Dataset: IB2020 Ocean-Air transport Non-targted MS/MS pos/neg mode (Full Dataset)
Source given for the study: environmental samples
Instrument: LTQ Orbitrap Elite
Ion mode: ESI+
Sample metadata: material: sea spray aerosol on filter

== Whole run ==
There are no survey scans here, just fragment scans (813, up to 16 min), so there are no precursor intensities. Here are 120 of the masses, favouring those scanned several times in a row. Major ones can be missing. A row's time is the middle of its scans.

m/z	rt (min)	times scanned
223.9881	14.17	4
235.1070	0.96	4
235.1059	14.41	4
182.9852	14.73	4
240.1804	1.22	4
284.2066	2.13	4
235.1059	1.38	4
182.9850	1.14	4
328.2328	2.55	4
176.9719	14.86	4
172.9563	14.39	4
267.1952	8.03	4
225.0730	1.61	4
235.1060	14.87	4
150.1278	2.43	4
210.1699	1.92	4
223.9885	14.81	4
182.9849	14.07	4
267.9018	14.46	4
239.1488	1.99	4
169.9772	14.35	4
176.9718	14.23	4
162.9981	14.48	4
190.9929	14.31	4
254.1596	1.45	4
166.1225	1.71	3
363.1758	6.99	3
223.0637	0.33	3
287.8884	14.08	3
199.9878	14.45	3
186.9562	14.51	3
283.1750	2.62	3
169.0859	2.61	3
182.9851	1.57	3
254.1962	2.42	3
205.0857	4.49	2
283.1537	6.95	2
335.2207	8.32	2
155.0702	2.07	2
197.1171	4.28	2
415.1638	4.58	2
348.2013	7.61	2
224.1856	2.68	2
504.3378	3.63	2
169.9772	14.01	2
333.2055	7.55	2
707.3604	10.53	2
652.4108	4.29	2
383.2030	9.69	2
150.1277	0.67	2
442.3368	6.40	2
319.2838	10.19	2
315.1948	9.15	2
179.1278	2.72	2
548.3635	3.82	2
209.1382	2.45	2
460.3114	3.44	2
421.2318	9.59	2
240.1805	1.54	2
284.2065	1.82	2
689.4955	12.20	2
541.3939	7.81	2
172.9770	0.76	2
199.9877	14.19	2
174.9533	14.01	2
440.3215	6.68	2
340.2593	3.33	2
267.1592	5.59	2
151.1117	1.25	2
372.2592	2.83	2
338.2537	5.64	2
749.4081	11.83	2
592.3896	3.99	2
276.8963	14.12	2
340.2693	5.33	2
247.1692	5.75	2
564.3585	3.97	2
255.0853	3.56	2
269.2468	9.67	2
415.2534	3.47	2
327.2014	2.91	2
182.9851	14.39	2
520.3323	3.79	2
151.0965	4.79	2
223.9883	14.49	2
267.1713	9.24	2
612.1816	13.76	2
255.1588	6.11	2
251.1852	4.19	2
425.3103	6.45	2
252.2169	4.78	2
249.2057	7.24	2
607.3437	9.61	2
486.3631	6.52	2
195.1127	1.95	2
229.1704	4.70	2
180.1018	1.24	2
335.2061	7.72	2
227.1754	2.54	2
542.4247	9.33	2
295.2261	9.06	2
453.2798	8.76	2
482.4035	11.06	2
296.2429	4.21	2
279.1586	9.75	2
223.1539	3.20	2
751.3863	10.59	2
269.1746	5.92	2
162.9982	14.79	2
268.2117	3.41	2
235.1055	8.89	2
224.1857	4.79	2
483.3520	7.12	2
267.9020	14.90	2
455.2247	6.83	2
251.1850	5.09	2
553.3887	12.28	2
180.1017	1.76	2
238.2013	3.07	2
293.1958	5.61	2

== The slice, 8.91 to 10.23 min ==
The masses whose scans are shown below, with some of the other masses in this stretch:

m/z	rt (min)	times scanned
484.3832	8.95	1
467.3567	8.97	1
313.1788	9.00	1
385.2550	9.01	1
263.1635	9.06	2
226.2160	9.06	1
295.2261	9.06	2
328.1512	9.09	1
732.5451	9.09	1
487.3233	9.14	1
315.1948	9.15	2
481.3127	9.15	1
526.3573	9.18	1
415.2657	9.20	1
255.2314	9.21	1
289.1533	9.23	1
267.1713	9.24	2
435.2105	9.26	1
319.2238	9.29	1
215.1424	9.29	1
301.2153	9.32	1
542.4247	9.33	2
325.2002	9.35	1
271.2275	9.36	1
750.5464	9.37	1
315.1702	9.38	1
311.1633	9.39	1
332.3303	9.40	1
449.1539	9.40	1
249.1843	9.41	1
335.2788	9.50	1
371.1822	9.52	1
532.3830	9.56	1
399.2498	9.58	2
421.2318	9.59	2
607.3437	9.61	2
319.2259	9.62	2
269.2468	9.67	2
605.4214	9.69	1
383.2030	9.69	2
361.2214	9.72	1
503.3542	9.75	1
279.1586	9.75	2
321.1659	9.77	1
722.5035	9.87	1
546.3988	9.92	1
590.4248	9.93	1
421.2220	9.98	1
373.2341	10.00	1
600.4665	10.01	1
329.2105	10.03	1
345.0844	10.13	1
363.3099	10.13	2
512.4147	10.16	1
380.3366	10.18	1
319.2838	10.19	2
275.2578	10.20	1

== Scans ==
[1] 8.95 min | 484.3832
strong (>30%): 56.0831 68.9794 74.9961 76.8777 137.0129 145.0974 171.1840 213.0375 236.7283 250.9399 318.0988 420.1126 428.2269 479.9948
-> The ion is C24H54NO8+. This scan alone may not settle the call.

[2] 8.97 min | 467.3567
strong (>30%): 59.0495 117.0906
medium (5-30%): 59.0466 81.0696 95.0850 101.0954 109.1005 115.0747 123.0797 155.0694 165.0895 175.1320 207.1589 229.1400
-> Ion formula probably C24H51O8+. This ion alone may not settle the call.
Annotated peaks: 207.1589 C10H23O4+ | 175.1320 C9H19O3+ | 155.0694 C8H11O3+ | 123.0797 C8H11O+ | 117.0906 C6H13O2+ | 115.0747 C6H11O2+ | 109.1005 C8H13+ | 101.0954 C6H13O+ | 95.0850 C7H11+ | 81.0696 C6H9+ | 59.0495 C3H7O+

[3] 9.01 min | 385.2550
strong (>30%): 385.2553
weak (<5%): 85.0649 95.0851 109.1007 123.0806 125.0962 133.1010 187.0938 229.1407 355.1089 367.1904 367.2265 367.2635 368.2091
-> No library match. Formula: undetermined. Low-mass fragments fit 133.1010 C10H13+, 125.0962 C8H13O+, 123.0806 C8H11O+, 109.1007 C8H13+, 95.0851 C7H11+, 85.0649 C5H9O+.

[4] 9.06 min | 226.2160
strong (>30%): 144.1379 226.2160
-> Likely formula C14H27NO ([M+H]+, ion C14H28NO+).
Annotated peaks: 226.2160 C14H28NO+ (precursor) | 144.1379 C8H18NO+

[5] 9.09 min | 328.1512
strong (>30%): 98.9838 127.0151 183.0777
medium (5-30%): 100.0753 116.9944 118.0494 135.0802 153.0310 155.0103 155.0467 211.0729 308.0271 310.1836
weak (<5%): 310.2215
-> Ion formula probably C12H27NO7P+.
Annotated peaks: 211.0729 C7H16O5P+ | 183.0777 C6H16O4P+ | 155.0467 C4H12O4P+ | 155.0103 C3H8O5P+ | 153.0310 C4H10O4P+ | 135.0802 C9H11O+ | 127.0151 C2H8O4P+ | 118.0494 C4H8NO3+ | 100.0753 C5H10NO+ | 98.9838 H4O4P+

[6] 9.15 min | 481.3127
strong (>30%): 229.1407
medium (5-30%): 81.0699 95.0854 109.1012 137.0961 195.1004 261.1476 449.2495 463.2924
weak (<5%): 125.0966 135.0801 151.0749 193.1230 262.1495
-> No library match. Formula: undetermined. Low-mass fragments fit 137.0961 C9H13O+, 109.1012 C8H13+, 95.0854 C7H11+, 81.0699 C6H9+.

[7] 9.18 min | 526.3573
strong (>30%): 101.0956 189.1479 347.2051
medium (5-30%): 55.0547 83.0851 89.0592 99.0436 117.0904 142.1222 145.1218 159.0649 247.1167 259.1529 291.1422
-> Likely formula C25H48O10 ([M+NH4]+, ion C25H52NO10+).
Annotated peaks: 259.1529 C13H23O5+ | 247.1167 C11H19O6+ | 189.1479 C10H21O3+ | 159.0649 C7H11O4+ | 145.1218 C8H17O2+ | 117.0904 C6H13O2+ | 101.0956 C6H13O+ | 99.0436 C5H7O2+ | 89.0592 C4H9O2+ | 83.0851 C6H11+ | 55.0547 C4H7+
Structure candidates for C25H48O10 [M+NH4]+, most likely first: 0.18 bis[2-[2-(2-butoxyethoxy)ethoxy]ethyl] pentanedioate, CCCCOCCOCCOCCOC(=O)CCCC(=O)OCCOCCOCCOCCCC | 0.82 other

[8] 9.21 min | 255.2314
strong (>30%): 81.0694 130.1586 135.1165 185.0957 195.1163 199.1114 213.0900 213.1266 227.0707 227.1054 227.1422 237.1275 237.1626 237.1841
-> Ion formula probably C16H31O2+.

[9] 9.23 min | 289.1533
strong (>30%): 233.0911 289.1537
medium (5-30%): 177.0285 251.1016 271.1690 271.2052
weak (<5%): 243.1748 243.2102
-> Tentatively Tributyl phosphate, CCCCOP(=O)(OCCCC)OCCCC (C12H27O4P, [M+Na]+). This ion alone may not settle the call.
Annotated peaks: 289.1537 C12H27NaO4P+ (precursor) | 233.0911 C8H19NaO4P+ | 177.0285 C4H11NaO4P+

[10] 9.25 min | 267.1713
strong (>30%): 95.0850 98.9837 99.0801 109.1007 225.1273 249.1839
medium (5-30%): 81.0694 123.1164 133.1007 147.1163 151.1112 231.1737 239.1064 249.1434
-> Appears at about the same time as scan 9, and the two masses fit one molecule, C12H27O4P, as [M+Na]+ there and [M+H]+ here. From this scan alone: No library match. Formula: undetermined. Low-mass fragments fit 151.1112 C10H15O+, 147.1163 C11H15+, 133.1007 C10H13+, 123.1164 C9H15+, 109.1007 C8H13+, 99.0801 C6H11O+, 95.0850 C7H11+, 81.0694 C6H9+.

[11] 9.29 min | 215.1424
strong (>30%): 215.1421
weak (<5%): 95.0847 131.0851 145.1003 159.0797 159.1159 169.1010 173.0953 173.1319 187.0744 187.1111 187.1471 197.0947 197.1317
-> The ion is C15H19O+.
Annotated peaks: 215.1421 C15H19O+ (precursor) | 197.1317 C15H17+ | 187.1471 C14H19+ | 187.1111 C13H15O+ | 173.1319 C13H17+ | 173.0953 C12H13O+ | 169.1010 C13H13+ | 159.1159 C12H15+ | 159.0797 C11H11O+ | 145.1003 C11H13+ | 131.0851 C10H11+ | 95.0847 C7H11+

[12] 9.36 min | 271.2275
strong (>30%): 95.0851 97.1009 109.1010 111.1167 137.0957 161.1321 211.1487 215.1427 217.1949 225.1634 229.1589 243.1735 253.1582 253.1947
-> Ion formula probably C16H31O3+. This scan alone may not settle the call.

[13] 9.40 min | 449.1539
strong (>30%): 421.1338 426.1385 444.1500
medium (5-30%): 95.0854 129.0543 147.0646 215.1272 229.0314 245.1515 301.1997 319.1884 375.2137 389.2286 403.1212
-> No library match. Formula: undetermined. Low-mass fragments fit 129.0543 C6H9O3+, 95.0854 C7H11+.

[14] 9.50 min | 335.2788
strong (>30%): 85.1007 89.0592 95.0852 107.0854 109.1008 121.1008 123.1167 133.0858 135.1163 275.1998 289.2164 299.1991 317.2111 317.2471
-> The ion is C18H39O5+. Class: Organooxygen compounds. This scan alone may not settle the call.
Annotated peaks: 135.1163 C10H15+ | 123.1167 C9H15+ | 121.1008 C9H13+ | 109.1008 C8H13+ | 107.0854 C8H11+ | 95.0852 C7H11+ | 85.1007 C6H13+

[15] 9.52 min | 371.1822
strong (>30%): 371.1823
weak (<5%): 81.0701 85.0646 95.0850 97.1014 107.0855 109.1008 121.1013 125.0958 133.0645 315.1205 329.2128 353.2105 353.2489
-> Ion formula probably C20H28NaO5+. This scan alone may not settle the call.
Annotated peaks: 371.1823 C20H28NaO5+ (precursor) | 315.1205 C16H20NaO5+ | 133.0645 C9H9O+ | 125.0958 C8H13O+ | 121.1013 C9H13+ | 109.1008 C8H13+ | 107.0855 C8H11+ | 97.1014 C7H13+ | 95.0850 C7H11+ | 85.0646 C5H9O+ | 81.0701 C6H9+

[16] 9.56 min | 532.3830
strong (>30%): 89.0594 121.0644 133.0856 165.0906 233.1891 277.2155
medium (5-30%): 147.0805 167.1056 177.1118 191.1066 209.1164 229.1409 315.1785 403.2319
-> [M+NH4]+ of C28H50O8, probably CC(C)(C)CC(C)(C)c1ccc(OCCOCCOCCOCCOCCOCCOCCO)cc1. Class: Benzene and substituted derivatives.
Annotated peaks: 403.2319 C20H35O8+ | 315.1785 C16H27O6+ | 277.2155 C18H29O2+ | 233.1891 C16H25O+ | 209.1164 C12H17O3+ | 191.1066 C12H15O2+ | 167.1056 C10H15O2+ | 165.0906 C10H13O2+ | 147.0805 C10H11O+ | 121.0644 C8H9O+
Structure candidates for C28H50O8 [M+NH4]+, most likely first: 0.74 CC(C)(C)CC(C)(C)c1ccc(OCCOCCOCCOCCOCCOCCOCCO)cc1 | 0.26 other

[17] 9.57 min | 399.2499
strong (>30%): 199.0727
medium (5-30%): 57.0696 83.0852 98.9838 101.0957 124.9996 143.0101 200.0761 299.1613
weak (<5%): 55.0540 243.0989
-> Putatively Tri(butoxyethyl)phosphate (C18H39O7P, [M+H]+): CCCCOCCOP(=O)(OCCOCCCC)OCCOCCCC. Class: Organic phosphoric acids and derivatives.
Annotated peaks: 299.1613 C12H28O6P+ | 243.0989 C8H20O6P+ | 199.0727 C6H16O5P+ | 143.0101 C2H8O5P+ | 124.9996 C2H6O4P+ | 101.0957 C6H13O+ | 98.9838 H4O4P+ | 83.0852 C6H11+ | 57.0696 C4H9+

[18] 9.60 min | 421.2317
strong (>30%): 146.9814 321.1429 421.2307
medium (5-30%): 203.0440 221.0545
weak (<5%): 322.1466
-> Comes out with scan 17, and the two masses fit one molecule, C18H39O7P, as [M+H]+ there and [M+Na]+ here. So this ion is probably C18H39NaO7P+.
Annotated peaks: 421.2307 C18H39NaO7P+ (precursor) | 321.1429 C12H27NaO6P+ | 221.0545 C6H15NaO5P+ | 203.0440 C6H13NaO4P+ | 146.9814 C2H5NaO4P+

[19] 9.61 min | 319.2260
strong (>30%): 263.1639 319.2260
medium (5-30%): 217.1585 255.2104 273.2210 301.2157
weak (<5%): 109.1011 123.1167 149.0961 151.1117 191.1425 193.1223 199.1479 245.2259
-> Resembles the [M+H-H2O]+ spectrum of 7-hydroxy-1,4a-dimethyl-9-oxo-7-propan-2-yl-2,3,4,4b,5,6,10,10a-octahydrophenanthrene-1-carboxylic acid (CC(C)C1(O)C=C2C(=O)CC3C(C)(C(=O)O)CCCC3(C)C2CC1, m/z 317.2111); the precursor differs by +H2. That gives C20H31O3+. The formula is firmer than the structure.
Annotated peaks: 319.2260 C20H31O3+ (precursor) | 301.2157 C20H29O2+ | 273.2210 C19H29O+ | 263.1639 C16H23O3+ | 255.2104 C19H27+ | 245.2259 C18H29+ | 217.1585 C15H21O+ | 199.1479 C15H19+ | 191.1425 C13H19O+ | 151.1117 C10H15O+ | 149.0961 C10H13O+ | 123.1167 C9H15+ | 109.1011 C8H13+

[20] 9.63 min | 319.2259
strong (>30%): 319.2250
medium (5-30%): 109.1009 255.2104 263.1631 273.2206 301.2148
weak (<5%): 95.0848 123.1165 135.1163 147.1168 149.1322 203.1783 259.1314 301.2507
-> Level 3: related to the [M+H-H2O]+ ion of 7-hydroxy-1,4a-dimethyl-9-oxo-7-propan-2-yl-2,3,4,4b,5,6,10,10a-octahydrophenanthrene-1-carboxylic acid, CC(C)C1(O)C=C2C(=O)CC3C(C)(C(=O)O)CCCC3(C)C2CC1, with +H2 (+2.0157 Da). That gives C20H31O3+. Treat the relationship as a lead only.
Annotated peaks: 319.2250 C20H31O3+ (precursor) | 301.2148 C20H29O2+ | 273.2206 C19H29O+ | 263.1631 C16H23O3+ | 255.2104 C19H27+ | 149.1322 C11H17+ | 147.1168 C11H15+ | 135.1163 C10H15+ | 123.1165 C9H15+ | 109.1009 C8H13+ | 95.0848 C7H11+

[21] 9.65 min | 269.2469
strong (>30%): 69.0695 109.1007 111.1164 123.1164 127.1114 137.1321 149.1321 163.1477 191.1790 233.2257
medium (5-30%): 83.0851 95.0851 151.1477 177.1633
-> Likely formula C17H32O2 ([M+H]+, ion C17H33O2+).
Annotated peaks: 233.2257 C17H29+ | 191.1790 C14H23+ | 151.1477 C11H19+ | 137.1321 C10H17+ | 127.1114 C8H15O+ | 123.1164 C9H15+ | 111.1164 C8H15+ | 109.1007 C8H13+ | 95.0851 C7H11+ | 83.0851 C6H11+ | 69.0695 C5H9+
Structure candidates for C17H32O2 [M+H]+, most likely first: 0.16 CC(O)CC1C(C)(O)CCC2C(C)(C)CCCC21C | 0.84 other

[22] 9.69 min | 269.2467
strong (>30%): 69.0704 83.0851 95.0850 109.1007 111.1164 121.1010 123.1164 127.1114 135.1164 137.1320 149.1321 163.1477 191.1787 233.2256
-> Likely formula C17H32O2 ([M+H]+, ion C17H33O2+).
Annotated peaks: 233.2256 C17H29+ | 191.1787 C14H23+ | 137.1320 C10H17+ | 135.1164 C10H15+ | 127.1114 C8H15O+ | 123.1164 C9H15+ | 121.1010 C9H13+ | 111.1164 C8H15+ | 109.1007 C8H13+ | 95.0850 C7H11+ | 83.0851 C6H11+ | 69.0704 C5H9+
Structure candidates for C17H32O2 [M+H]+, most likely first: 0.12 CC(O)CC1C(C)(O)CCC2C(C)(C)CCCC21C | 0.03 CC1CC(C)(C)C2CCC(C)(O)C(CCO)C2(C)C1 | 0.85 other

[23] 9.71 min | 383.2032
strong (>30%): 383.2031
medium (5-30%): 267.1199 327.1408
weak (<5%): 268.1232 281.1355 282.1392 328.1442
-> [M+Na]+ of C18H32O7, probably Tributyl citrate, CCCCOC(=O)CC(O)(CC(=O)OCCCC)C(=O)OCCCC. Class: Carboxylic acids and derivatives.
Annotated peaks: 383.2031 C18H32NaO7+ (precursor) | 327.1408 C14H24NaO7+ | 281.1355 C13H22NaO5+ | 267.1199 C12H20NaO5+
Structure candidates for C18H32O7 [M+Na]+, most likely first: 0.86 Tributyl citrate, CCCCOC(=O)CC(O)(CC(=O)OCCCC)C(=O)OCCCC | 0.06 tris(2-methylpropyl) 2-hydroxypropane-1,2,3-tricarboxylate, CC(C)COC(=O)CC(O)(CC(=O)OCC(C)C)C(=O)OCC(C)C | 0.08 other

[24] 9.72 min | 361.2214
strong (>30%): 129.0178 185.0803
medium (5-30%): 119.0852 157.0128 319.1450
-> Elutes with scan 23, and the two masses fit one molecule, C18H32O7, as [M+Na]+ there and [M+H]+ here. [M+H]+ of C18H32O7; probably Tributyl citrate, CCCCOC(=O)CC(O)(CC(=O)OCCCC)C(=O)OCCCC or a near isomer. Class: Carboxylic acids and derivatives.
Annotated peaks: 185.0803 C9H13O4+ | 157.0128 C6H5O5+ | 129.0178 C5H5O4+ | 119.0852 C9H11+
Structure candidates for C18H32O7 [M+H]+, most likely first: 0.45 Tributyl citrate, CCCCOC(=O)CC(O)(CC(=O)OCCCC)C(=O)OCCCC | 0.11 tris(2-methylpropyl) 2-hydroxypropane-1,2,3-tricarboxylate, CC(C)COC(=O)CC(O)(CC(=O)OCC(C)C)C(=O)OCC(C)C | 0.07 5-hexoxy-3-hexoxycarbonyl-3-hydroxy-5-oxopentanoic acid, CCCCCCOC(=O)CC(O)(CC(=O)O)C(=O)OCCCCCC | 0.06 CCCCCCOC(=O)CC(O)(CC(=O)OCCCCCC)C(=O)O | 0.05 tributyl 1-hydroxypropane-1,2,3-tricarboxylate, CCCCOC(=O)CC(C(=O)OCCCC)C(O)C(=O)OCCCC | 0.26 other

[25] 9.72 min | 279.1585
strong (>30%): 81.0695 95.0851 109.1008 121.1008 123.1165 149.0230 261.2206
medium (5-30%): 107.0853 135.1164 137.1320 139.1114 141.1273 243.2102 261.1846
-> Likely formula C16H22O4 ([M+H]+, ion C16H23O4+). Class: Benzene and substituted derivatives.
Annotated peaks: 149.0230 C8H5O3+ | 141.1273 C9H17O+ | 139.1114 C9H15O+ | 137.1320 C10H17+ | 135.1164 C10H15+ | 123.1165 C9H15+ | 121.1008 C9H13+ | 109.1008 C8H13+ | 107.0853 C8H11+ | 95.0851 C7H11+ | 81.0695 C6H9+
Structure candidates for C16H22O4 [M+H]+, most likely first: 0.20 Dibutyl phthalate, CCCCOC(=O)c1ccccc1C(=O)OCCCC | 0.11 Diisobutyl phthalate, CC(C)COC(=O)c1ccccc1C(=O)OCC(C)C | 0.06 MEHP, CCCCC(CC)COC(=O)c1ccccc1C(=O)O | 0.04 Octyl hydrogen phthalate, CCCCCCCCOC(=O)c1ccccc1C(=O)O | 0.59 other

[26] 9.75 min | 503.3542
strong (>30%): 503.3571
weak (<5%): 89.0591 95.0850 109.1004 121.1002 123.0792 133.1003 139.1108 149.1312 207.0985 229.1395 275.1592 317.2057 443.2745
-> Likely formula C25H52O8 ([M+Na]+, ion C25H52NaO8+). This ion alone may not settle the call.
Annotated peaks: 503.3571 C25H52NaO8+ (precursor) | 229.1395 C10H22NaO4+ | 149.1312 C11H17+ | 139.1108 C9H15O+ | 133.1003 C10H13+ | 123.0792 C8H11O+ | 121.1002 C9H13+ | 109.1004 C8H13+ | 95.0850 C7H11+ | 89.0591 C4H9O2+

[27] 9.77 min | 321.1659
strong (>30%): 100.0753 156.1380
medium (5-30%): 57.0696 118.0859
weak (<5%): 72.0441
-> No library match. Ranked ion formulas (unconfirmed): C13H25N2O7+, score 0.35; C14H29N2O2S2+, score 0.15. Low-mass fragments fit 156.1380 C9H18NO+, 118.0859 C5H12NO2+, 100.0753 C5H10NO+, 57.0696 C4H9+.

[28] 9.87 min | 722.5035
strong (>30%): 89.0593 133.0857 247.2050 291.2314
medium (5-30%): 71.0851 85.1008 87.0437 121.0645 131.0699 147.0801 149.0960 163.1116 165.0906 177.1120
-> Tentatively CCCCCCCCCc1ccc(OCCOCCOCCOCCOCCOCCOCCOCCOCCOCCOCCO)cc1 or a related isomer (C37H68O12, [M+NH4]+). Class: Phenol ethers.
Annotated peaks: 291.2314 C19H31O2+ | 247.2050 C17H27O+ | 177.1120 C8H17O4+ | 165.0906 C10H13O2+ | 163.1116 C11H15O+ | 149.0960 C10H13O+ | 147.0801 C10H11O+ | 133.0857 C6H13O3+ | 131.0699 C6H11O3+ | 121.0645 C8H9O+ | 89.0593 C4H9O2+ | 87.0437 C4H7O2+ | 85.1008 C6H13+ | 71.0851 C5H11+
Structure candidates for C37H68O12 [M+NH4]+, most likely first: 0.37 CCCCCCCCCc1ccc(OCCOCCOCCOCCOCCOCCOCCOCCOCCOCCOCCO)cc1 | 0.11 CCCCCCC(C)(C)c1ccc(OCCOCCOCCOCCOCCOCCOCCOCCOCCOCCOCCO)cc1 | 0.06 CCC(C)CCC(CC)c1ccc(OCCOCCOCCOCCOCCOCCOCCOCCOCCOCCOCCO)cc1 | 0.46 other

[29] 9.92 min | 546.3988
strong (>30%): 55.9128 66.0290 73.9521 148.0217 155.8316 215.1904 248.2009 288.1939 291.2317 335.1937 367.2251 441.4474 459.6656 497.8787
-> The ion is C29H56NO8+. This scan alone may not settle the call.

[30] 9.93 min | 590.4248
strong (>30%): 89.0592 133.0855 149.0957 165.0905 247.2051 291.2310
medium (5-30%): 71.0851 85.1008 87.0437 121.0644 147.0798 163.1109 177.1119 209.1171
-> Tentatively CCCCCCCCCc1ccc(OCCOCCOCCOCCOCCOCCOCCOCCO)cc1 or a related isomer (C31H56O9, [M+NH4]+). Class: Phenol ethers.
Annotated peaks: 291.2310 C19H31O2+ | 247.2051 C17H27O+ | 209.1171 C12H17O3+ | 165.0905 C10H13O2+ | 163.1109 C11H15O+ | 149.0957 C10H13O+ | 147.0798 C10H11O+ | 121.0644 C8H9O+ | 87.0437 C4H7O2+ | 85.1008 C6H13+ | 71.0851 C5H11+
Structure candidates for C31H56O9 [M+NH4]+, most likely first: 0.30 CCCCCCCCCc1ccc(OCCOCCOCCOCCOCCOCCOCCOCCO)cc1 | 0.20 CCCCCCC(C)(C)c1ccc(OCCOCCOCCOCCOCCOCCOCCOCCO)cc1 | 0.50 other

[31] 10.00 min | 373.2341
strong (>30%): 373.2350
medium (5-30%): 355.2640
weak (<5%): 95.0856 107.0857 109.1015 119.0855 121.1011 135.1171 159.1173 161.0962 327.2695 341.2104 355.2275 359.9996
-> Likely formula C21H34O4 ([M+Na]+, ion C21H34NaO4+).
Annotated peaks: 373.2350 C21H34NaO4+ (precursor) | 161.0962 C11H13O+ | 159.1173 C12H15+ | 135.1171 C10H15+ | 121.1011 C9H13+ | 119.0855 C9H11+ | 109.1015 C8H13+ | 107.0857 C8H11+ | 95.0856 C7H11+

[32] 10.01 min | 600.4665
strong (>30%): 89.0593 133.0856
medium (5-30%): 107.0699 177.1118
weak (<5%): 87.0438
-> [M+NH4]+ of C30H62O10; probably Polidocanol, CCCCCCCCCCCCOCCOCCOCCOCCOCCOCCOCCOCCOCCO or a near isomer. Class: Organooxygen compounds.
Annotated peaks: 177.1118 C8H17O4+ | 133.0856 C6H13O3+ | 107.0699 C4H11O3+ | 89.0593 C4H9O2+ | 87.0438 C4H7O2+

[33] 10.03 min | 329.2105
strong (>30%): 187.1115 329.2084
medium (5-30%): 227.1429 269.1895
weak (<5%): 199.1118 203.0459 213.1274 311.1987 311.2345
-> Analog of 1,4a-dimethyl-9-oxo-7-propan-2-yl-3,4,10,10a-tetrahydro-2H-phenanthrene-1-carboxylic acid (CC(C)c1ccc2c(c1)C(=O)CC1C(C)(C(=O)O)CCCC21C); mass difference +14.0157, +CH2. Ion C21H29O3+, neutral C21H28O3. Treat the relationship as a lead only.
Annotated peaks: 329.2084 C21H29O3+ (precursor) | 269.1895 C19H25O+ | 227.1429 C16H19O+ | 213.1274 C15H17O+ | 199.1118 C14H15O+ | 187.1115 C13H15O+

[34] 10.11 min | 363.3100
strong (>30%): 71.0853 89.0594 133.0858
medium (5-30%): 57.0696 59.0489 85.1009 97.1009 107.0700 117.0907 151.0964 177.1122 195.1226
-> Formula C20H42O5, ion [M+H]+. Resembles 3,6,9,12-Tetraoxatetracosan-1-ol (C(CCCCCCCCCCC)OCCOCCOCCOCCO) but not peak for peak; possibly an isomer. The spectrum does not place double bonds or branches.
Annotated peaks: 195.1226 C8H19O5+ | 151.0964 C6H15O4+ | 117.0907 C6H13O2+ | 107.0700 C4H11O3+ | 97.1009 C7H13+ | 85.1009 C6H13+ | 71.0853 C5H11+ | 57.0696 C4H9+

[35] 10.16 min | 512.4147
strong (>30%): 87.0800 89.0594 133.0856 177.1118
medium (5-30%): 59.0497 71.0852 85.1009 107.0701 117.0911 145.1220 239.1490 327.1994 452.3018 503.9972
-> Likely formula C26H54O8 ([M+NH4]+, ion C26H58NO8+).
Annotated peaks: 327.1994 C14H31O8+ | 239.1490 C10H23O6+ | 177.1118 C8H17O4+ | 145.1220 C8H17O2+ | 133.0856 C6H13O3+ | 117.0911 C6H13O2+ | 107.0701 C4H11O3+ | 89.0594 C4H9O2+ | 87.0800 C5H11O+ | 85.1009 C6H13+ | 71.0852 C5H11+ | 59.0497 C3H7O+
Structure candidates for C26H54O8 [M+NH4]+, most likely first: 0.21 Dodecylheptaglycol, CCCCCCCCCCCCOCCOCCOCCOCCOCCOCCOCCO | 0.79 other

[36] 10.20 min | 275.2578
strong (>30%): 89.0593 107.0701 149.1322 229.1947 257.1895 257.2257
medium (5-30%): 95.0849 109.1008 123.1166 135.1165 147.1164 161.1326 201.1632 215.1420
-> Ion formula probably C16H35O3+.

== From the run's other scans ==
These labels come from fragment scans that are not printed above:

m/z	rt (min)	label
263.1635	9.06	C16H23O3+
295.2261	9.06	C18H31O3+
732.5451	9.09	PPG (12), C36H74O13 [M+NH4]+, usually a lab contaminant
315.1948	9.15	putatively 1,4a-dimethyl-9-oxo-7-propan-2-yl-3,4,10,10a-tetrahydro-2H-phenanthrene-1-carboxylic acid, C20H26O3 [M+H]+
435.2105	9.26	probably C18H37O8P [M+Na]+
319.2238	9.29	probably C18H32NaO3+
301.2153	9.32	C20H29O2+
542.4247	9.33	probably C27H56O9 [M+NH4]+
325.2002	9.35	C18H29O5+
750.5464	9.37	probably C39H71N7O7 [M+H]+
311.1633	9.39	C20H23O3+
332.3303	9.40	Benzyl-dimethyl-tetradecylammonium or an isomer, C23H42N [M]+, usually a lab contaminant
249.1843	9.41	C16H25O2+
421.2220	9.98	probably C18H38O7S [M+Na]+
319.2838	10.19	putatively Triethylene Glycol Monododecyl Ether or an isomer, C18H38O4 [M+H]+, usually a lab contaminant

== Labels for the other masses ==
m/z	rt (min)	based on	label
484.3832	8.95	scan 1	probably C24H54NO8+
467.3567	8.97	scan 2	tentatively C24H51O8+
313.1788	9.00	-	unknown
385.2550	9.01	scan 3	unknown
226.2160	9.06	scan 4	probably C14H27NO [M+H]+
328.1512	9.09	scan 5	tentatively C12H27NO7P+
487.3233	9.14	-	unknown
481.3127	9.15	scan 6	unknown
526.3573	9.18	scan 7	probably C25H48O10 [M+NH4]+
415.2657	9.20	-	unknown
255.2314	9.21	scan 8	tentatively C16H31O2+
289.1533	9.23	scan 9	tentatively Tributyl phosphate, C12H27O4P [M+Na]+, usually a lab contaminant
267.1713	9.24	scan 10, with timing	probably [M+H]+ of the molecule that gives 289.1533 (tentatively Tributyl phosphate), usually a lab contaminant
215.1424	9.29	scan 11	C15H19O+
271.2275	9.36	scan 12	tentatively C16H31O3+
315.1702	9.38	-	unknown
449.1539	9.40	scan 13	unknown
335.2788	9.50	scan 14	probably C18H39O5+
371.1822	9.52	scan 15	tentatively C20H28NaO5+
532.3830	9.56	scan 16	likely CC(C)(C)CC(C)(C)c1ccc(OCCOCCOCCOCCOCCOCCOCCO)cc1, C28H50O8 [M+NH4]+, usually a lab contaminant
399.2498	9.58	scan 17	putatively Tri(butoxyethyl)phosphate, C18H39O7P [M+H]+, usually a lab contaminant
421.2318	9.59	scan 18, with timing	probably [M+Na]+ of the molecule that gives 399.2498 (putatively Tri(butoxyethyl)phosphate), usually a lab contaminant
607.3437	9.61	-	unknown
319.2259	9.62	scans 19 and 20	C20H31O3+
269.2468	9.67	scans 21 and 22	probably C17H32O2 [M+H]+
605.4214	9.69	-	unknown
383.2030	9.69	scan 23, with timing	probably [M+Na]+ of the molecule that gives 361.2214 (likely Tributyl citrate or an isomer), usually a lab contaminant
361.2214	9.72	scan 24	likely Tributyl citrate or an isomer, C18H32O7 [M+H]+, usually a lab contaminant
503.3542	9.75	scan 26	probably C25H52O8 [M+Na]+
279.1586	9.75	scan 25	probably C16H22O4 [M+H]+
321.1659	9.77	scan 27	unknown
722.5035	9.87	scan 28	tentatively CCCCCCCCCc1ccc(OCCOCCOCCOCCOCCOCCOCCOCCOCCOCCOCCO)cc1 or an isomer, C37H68O12 [M+NH4]+, usually a lab contaminant
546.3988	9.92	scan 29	probably C29H56NO8+
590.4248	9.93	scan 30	tentatively CCCCCCCCCc1ccc(OCCOCCOCCOCCOCCOCCOCCOCCO)cc1 or an isomer, C31H56O9 [M+NH4]+, usually a lab contaminant
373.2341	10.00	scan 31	probably C21H34O4 [M+Na]+
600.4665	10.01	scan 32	likely Polidocanol or an isomer, C30H62O10 [M+NH4]+, usually a lab contaminant
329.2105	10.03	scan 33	C21H29O3+
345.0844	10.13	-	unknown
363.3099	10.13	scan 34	tentatively 3,6,9,12-Tetraoxatetracosan-1-ol or an isomer, C20H42O5 [M+H]+, usually a lab contaminant
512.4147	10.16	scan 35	probably C26H54O8 [M+NH4]+
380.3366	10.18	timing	probably [M+NH4]+ of the molecule that gives 363.3099 (tentatively 3,6,9,12-Tetraoxatetracosan-1-ol or an isomer), usually a lab contaminant
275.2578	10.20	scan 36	tentatively C16H35O3+

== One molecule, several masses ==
- At 9.23 min, 2 masses probably come from one molecule, tentatively Tributyl phosphate (C12H27O4P), usually a lab contaminant: 289.1533 [M+Na]+ and 267.1713 [M+H]+.
- At 9.58 min, 2 masses probably come from one molecule, putatively Tri(butoxyethyl)phosphate (C18H39O7P), usually a lab contaminant: 399.2498 [M+H]+ and 421.2318 [M+Na]+.
- At 9.72 min, 2 masses probably come from one molecule, likely Tributyl citrate or an isomer (C18H32O7), usually a lab contaminant: 361.2214 [M+H]+ and 383.2030 [M+Na]+.
- At 10.13 min, 2 masses probably come from one molecule, tentatively 3,6,9,12-Tetraoxatetracosan-1-ol or an isomer (C20H42O5), usually a lab contaminant: 363.3099 [M+H]+ and 380.3366 [M+NH4]+.